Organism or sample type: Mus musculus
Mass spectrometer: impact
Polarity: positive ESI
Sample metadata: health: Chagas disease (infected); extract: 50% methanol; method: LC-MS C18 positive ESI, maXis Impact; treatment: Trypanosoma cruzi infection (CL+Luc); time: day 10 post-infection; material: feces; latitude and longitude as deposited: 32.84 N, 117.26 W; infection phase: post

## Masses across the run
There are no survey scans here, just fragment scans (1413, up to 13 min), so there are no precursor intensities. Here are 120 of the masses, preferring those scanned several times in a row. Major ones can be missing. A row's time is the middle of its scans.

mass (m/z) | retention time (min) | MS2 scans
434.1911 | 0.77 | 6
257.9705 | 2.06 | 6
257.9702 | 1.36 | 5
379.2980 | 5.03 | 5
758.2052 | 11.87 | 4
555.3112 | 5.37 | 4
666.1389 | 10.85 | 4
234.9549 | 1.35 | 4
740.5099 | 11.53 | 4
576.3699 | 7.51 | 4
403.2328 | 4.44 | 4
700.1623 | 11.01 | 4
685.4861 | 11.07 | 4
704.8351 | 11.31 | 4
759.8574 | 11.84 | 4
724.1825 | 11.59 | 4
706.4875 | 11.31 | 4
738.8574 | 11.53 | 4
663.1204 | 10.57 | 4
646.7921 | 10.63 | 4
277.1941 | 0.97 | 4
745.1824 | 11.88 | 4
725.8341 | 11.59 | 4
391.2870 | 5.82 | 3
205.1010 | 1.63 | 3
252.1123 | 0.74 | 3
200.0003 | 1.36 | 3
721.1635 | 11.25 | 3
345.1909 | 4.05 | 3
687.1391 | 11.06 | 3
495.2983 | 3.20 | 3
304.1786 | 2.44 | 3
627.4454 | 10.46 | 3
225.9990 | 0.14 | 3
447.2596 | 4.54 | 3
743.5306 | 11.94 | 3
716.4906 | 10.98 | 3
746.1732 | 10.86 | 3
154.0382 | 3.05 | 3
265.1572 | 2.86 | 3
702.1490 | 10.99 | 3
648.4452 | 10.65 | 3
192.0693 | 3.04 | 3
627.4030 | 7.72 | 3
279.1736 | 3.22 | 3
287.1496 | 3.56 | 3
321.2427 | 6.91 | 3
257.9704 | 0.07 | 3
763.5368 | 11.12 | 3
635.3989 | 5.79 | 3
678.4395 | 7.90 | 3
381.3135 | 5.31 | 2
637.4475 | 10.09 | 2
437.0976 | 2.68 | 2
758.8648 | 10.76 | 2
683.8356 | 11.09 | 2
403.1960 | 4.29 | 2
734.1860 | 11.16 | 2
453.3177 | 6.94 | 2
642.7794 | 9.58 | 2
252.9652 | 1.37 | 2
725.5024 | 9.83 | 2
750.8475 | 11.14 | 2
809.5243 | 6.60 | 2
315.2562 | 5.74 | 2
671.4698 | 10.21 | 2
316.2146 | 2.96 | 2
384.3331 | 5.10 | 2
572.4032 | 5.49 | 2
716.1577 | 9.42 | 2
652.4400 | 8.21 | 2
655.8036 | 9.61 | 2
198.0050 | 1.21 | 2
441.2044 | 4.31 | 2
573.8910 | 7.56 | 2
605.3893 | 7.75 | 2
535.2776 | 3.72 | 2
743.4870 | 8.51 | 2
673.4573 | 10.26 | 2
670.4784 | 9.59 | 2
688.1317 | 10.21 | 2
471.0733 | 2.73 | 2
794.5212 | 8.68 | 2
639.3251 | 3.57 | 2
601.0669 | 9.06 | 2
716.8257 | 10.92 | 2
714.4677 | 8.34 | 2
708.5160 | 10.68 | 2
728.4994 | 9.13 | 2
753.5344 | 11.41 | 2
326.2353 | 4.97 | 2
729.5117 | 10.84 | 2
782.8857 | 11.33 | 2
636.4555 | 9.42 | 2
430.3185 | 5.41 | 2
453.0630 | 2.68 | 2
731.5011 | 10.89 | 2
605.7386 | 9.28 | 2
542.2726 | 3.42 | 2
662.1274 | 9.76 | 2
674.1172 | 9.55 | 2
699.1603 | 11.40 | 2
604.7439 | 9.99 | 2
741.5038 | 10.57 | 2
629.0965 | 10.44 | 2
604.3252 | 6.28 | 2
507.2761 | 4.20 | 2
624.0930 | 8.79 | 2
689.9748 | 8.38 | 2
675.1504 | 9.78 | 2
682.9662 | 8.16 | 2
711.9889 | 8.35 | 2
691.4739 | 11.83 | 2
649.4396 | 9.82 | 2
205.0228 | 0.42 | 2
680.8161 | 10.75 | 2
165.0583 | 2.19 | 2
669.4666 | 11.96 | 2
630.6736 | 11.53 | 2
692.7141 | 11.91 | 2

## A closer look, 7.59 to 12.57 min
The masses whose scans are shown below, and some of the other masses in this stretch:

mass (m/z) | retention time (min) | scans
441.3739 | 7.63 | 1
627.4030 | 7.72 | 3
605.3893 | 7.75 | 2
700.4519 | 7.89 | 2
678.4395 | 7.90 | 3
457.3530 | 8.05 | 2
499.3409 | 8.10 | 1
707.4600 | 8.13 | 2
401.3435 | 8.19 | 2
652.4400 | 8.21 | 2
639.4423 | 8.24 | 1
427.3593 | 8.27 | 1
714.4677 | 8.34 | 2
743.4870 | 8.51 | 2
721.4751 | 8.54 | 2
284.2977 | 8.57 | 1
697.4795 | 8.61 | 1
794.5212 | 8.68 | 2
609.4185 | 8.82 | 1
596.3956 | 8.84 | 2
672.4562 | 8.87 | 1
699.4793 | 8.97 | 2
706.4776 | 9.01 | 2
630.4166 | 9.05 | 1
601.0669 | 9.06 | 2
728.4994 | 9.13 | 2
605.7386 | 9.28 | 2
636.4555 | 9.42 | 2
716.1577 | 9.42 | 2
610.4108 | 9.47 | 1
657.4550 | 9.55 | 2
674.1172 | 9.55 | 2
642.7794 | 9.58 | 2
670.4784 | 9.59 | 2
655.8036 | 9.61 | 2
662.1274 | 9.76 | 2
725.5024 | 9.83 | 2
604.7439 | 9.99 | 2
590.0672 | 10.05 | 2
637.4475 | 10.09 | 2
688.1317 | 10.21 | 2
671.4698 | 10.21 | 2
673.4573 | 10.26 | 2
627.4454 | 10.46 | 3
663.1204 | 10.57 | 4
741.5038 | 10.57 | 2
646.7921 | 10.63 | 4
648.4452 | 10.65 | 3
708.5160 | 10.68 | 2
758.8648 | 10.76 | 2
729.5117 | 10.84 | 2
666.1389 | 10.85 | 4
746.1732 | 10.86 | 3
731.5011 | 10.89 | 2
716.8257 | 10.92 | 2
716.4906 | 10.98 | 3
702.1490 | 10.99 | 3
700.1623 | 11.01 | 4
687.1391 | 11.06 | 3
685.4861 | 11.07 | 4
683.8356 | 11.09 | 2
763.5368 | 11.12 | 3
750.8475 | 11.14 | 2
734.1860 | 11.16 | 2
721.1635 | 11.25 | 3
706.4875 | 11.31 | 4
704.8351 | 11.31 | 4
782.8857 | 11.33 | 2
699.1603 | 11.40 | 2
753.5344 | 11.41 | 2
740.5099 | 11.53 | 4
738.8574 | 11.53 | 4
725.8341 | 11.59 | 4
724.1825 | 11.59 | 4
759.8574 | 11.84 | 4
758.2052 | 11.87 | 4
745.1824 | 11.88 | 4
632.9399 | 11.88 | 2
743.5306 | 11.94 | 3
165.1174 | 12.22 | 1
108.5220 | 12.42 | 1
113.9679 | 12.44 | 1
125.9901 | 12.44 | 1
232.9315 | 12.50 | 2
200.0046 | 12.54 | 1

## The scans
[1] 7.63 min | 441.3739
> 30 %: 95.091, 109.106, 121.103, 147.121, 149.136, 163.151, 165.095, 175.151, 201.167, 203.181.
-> Composition C30H49O2+; not identified further. Some main peaks are unassigned, so the spectrum may be mixed.

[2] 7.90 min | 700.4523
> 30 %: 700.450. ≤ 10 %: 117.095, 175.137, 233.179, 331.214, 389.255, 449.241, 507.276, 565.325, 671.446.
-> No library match. Formula: undetermined.

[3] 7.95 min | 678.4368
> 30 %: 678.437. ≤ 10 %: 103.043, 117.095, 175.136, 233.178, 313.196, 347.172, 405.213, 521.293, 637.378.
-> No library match. Formula: undetermined.

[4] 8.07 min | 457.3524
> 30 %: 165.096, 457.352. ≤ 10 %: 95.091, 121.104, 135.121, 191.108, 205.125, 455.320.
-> Ion formula probably C26H49O6+. This scan alone may not settle the call.

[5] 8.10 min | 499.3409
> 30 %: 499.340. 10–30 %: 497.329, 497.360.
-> Ion C29H48NaO5+, likely [M+Na]+ of C29H48O5; structure open.

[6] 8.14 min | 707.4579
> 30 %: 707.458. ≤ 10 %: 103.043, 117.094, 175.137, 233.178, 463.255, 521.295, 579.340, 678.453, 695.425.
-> Ion formula probably C34H68NaO13+. This scan alone may not settle the call.

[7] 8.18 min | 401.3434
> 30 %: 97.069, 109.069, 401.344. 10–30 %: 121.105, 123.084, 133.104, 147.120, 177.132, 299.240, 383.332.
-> Ion C27H45O2+, likely [M+H]+ of C27H44O2; structure open. Some main peaks are unassigned, so the spectrum may be mixed.

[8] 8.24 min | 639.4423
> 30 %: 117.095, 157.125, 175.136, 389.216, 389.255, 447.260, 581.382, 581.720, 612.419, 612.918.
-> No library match. Formula: undetermined.

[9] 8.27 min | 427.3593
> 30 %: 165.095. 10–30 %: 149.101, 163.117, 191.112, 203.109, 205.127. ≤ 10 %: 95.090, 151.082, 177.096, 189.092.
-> Ion formula probably C29H47O2+. This scan alone may not settle the call. Some main peaks are unassigned, so the spectrum may be mixed.

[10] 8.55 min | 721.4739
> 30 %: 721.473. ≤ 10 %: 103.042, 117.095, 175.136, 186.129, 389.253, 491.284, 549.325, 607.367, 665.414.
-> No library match. Formula: undetermined. Losses from the precursor: C4H8 to 665.414.

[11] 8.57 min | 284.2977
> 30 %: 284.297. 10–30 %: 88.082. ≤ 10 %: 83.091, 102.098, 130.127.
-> Ion formula probably C18H38NO+.

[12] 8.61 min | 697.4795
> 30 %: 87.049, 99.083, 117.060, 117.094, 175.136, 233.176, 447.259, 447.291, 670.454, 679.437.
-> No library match. Formula: undetermined.

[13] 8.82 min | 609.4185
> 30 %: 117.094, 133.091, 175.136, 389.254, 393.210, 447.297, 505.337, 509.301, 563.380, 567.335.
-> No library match. Formula: undetermined. Losses from the precursor: C2H6O to 563.380.

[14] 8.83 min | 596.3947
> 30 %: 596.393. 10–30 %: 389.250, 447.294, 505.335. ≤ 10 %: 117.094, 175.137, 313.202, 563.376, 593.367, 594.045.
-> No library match. Tentative formulas, best first: C29H59NO9P+ 0.16. Losses from the precursor: C3H9NO2 to 505.335.

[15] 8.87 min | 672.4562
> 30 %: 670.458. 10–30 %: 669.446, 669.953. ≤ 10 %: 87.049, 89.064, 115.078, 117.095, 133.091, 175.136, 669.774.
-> Ion formula probably C32H66NO13+. This spectrum alone may not be enough to confirm it. Some main peaks are unassigned, so the spectrum may be mixed.

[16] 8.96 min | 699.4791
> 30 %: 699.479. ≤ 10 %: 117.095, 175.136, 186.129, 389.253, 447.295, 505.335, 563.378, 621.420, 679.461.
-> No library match. Formula: undetermined.

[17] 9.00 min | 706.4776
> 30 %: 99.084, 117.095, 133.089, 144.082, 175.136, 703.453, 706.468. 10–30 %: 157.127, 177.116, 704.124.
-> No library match. Formula: undetermined.

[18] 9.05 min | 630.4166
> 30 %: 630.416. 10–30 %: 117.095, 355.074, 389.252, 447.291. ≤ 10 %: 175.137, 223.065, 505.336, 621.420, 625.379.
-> Reads as siloxane background ion. This scan alone may not settle the call.

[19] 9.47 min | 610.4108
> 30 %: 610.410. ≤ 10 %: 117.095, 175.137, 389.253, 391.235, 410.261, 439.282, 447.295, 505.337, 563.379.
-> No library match. Formula: undetermined.

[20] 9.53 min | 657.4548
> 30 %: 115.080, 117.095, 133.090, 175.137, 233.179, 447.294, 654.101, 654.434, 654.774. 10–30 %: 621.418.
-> Ion formula probably C34H66NaO10+. This spectrum alone may not be enough to confirm it. Some main peaks are unassigned, so the spectrum may be mixed.

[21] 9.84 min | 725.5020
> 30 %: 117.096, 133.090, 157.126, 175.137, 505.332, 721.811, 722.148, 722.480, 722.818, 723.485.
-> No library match. Formula: undetermined.

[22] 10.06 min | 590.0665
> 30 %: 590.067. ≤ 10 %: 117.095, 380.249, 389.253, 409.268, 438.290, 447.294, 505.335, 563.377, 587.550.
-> Reads as inorganic or metal-containing ion. This scan alone may not settle the call.

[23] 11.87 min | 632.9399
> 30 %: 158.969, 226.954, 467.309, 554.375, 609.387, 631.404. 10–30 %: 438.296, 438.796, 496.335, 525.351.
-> Reads as inorganic or metal-containing ion. This scan alone may not settle the call.

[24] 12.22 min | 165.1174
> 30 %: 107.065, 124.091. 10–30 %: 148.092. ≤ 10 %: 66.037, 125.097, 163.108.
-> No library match. Formula: undetermined. Losses from the precursor: NH3 to 148.092.

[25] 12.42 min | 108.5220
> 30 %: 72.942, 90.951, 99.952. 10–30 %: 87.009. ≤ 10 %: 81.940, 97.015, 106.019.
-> Reads as inorganic or metal-containing ion.

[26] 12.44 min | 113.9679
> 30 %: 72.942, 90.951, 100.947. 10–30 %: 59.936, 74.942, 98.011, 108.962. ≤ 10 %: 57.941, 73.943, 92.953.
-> Reads as inorganic or metal-containing ion.

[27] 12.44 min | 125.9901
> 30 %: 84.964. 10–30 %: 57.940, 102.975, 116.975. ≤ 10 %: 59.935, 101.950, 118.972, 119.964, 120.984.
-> Reads as inorganic or metal-containing ion.

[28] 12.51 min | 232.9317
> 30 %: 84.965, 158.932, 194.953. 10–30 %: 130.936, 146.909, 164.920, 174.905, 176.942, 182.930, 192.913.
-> Reads as inorganic or metal-containing ion.

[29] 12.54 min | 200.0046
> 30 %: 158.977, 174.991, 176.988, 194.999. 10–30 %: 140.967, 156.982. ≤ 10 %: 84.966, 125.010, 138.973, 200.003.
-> Reads as inorganic or metal-containing ion.

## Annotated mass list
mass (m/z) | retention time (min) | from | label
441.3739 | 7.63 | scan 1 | probably C30H49O2+ (the spectrum may be mixed)
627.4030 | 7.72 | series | likely an ethoxylated polymer, one of a series with steps of C2H4O
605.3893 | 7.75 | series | likely an ethoxylated polymer, one of a series with steps of C2H4O
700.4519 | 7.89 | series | likely an ethoxylated polymer, one of a series with steps of C2H4O
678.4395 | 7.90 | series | likely an ethoxylated polymer, one of a series with steps of C2H4O
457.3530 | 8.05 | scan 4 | tentatively C26H49O6+
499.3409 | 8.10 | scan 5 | probably C29H48O5 [M+Na]+
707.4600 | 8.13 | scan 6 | tentatively C34H68NaO13+, in a PEG-type series, so probably a contaminant
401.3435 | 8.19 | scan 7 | probably C27H44O2 [M+H]+ (the spectrum may be mixed)
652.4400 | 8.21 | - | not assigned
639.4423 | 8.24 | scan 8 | not assigned
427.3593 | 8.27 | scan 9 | tentatively C29H47O2+ (the spectrum may be mixed)
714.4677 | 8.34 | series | likely an ethoxylated polymer, one of a series with steps of C2H4O
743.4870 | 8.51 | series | likely an ethoxylated polymer, one of a series with steps of C2H4O
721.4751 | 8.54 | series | likely an ethoxylated polymer, one of a series with steps of C2H4O
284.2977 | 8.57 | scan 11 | tentatively C18H38NO+
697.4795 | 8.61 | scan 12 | not assigned
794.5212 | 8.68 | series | likely an ethoxylated polymer, one of a series with steps of C2H4O
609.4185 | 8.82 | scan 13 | not assigned
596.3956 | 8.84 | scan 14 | not assigned
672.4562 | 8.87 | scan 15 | tentatively C32H66NO13+ (the spectrum may be mixed)
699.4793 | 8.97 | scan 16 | not assigned
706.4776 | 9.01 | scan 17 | not assigned
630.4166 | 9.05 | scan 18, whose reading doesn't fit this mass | not assigned
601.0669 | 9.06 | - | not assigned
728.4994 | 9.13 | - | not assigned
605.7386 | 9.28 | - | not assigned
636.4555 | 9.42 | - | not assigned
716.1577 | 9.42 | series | likely an ethoxylated polymer, one of a series with steps of C2H4O
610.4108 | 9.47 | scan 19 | not assigned
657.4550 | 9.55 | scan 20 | tentatively C34H66NaO10+ (the spectrum may be mixed), in a PEG-type series, so probably a contaminant
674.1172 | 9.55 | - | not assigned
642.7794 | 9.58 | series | likely an ethoxylated polymer, one of a series with steps of C2H4O
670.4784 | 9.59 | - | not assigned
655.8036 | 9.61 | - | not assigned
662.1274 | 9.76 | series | likely an ethoxylated polymer, one of a series with steps of C2H4O
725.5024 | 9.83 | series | likely an ethoxylated polymer, one of a series with steps of C2H4O
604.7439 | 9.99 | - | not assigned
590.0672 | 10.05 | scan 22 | probably an inorganic or metal-containing ion
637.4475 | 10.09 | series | likely an ethoxylated polymer, one of a series with steps of C2H4O
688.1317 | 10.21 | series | likely an ethoxylated polymer, one of a series with steps of C2H4O
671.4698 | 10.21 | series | likely an ethoxylated polymer, one of a series with steps of C2H4O
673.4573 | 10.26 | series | likely an ethoxylated polymer, one of a series with steps of C2H4O
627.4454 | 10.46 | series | likely an ethoxylated polymer, one of a series with steps of C2H4O
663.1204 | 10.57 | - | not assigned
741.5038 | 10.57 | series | likely an ethoxylated polymer, one of a series with steps of C2H4O
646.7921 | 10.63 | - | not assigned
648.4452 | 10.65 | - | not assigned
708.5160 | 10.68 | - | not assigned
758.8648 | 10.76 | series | likely an ethoxylated polymer, one of a series with steps of C2H4O
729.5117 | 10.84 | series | likely an ethoxylated polymer, one of a series with steps of C2H4O
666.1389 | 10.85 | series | likely an ethoxylated polymer, one of a series with steps of C2H4O
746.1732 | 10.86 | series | likely an ethoxylated polymer, one of a series with steps of C2H4O
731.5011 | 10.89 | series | likely an ethoxylated polymer, one of a series with steps of C2H4O
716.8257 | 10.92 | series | likely an ethoxylated polymer, one of a series with steps of C2H4O
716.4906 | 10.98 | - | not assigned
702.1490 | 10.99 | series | likely an ethoxylated polymer, one of a series with steps of C2H4O
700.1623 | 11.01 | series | likely an ethoxylated polymer, one of a series with steps of C2H4O
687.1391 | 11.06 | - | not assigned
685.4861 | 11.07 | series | likely an ethoxylated polymer, one of a series with steps of C2H4O
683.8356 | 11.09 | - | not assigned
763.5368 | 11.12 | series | likely an ethoxylated polymer, one of a series with steps of C2H4O
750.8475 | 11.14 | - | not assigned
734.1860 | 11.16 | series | likely an ethoxylated polymer, one of a series with steps of C2H4O
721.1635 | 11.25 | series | likely an ethoxylated polymer, one of a series with steps of C2H4O
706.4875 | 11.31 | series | likely an ethoxylated polymer, one of a series with steps of C2H4O
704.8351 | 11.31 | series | likely an ethoxylated polymer, one of a series with steps of C2H4O
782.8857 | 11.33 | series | likely an ethoxylated polymer, one of a series with steps of C2H4O
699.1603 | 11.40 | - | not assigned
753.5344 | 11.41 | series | likely an ethoxylated polymer, one of a series with steps of C2H4O
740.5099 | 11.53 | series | likely an ethoxylated polymer, one of a series with steps of C2H4O
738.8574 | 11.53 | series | likely an ethoxylated polymer, one of a series with steps of C2H4O
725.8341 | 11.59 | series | likely an ethoxylated polymer, one of a series with steps of C2H4O
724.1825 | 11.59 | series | likely an ethoxylated polymer, one of a series with steps of C2H4O
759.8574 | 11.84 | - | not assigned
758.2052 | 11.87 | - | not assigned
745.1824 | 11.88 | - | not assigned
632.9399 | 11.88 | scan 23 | probably an inorganic or metal-containing ion
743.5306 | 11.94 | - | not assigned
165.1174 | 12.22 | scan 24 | not assigned
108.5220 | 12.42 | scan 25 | probably an inorganic or metal-containing ion
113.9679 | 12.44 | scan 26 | probably an inorganic or metal-containing ion
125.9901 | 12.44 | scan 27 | probably an inorganic or metal-containing ion
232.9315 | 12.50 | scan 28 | probably an inorganic or metal-containing ion
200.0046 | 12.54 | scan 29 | probably an inorganic or metal-containing ion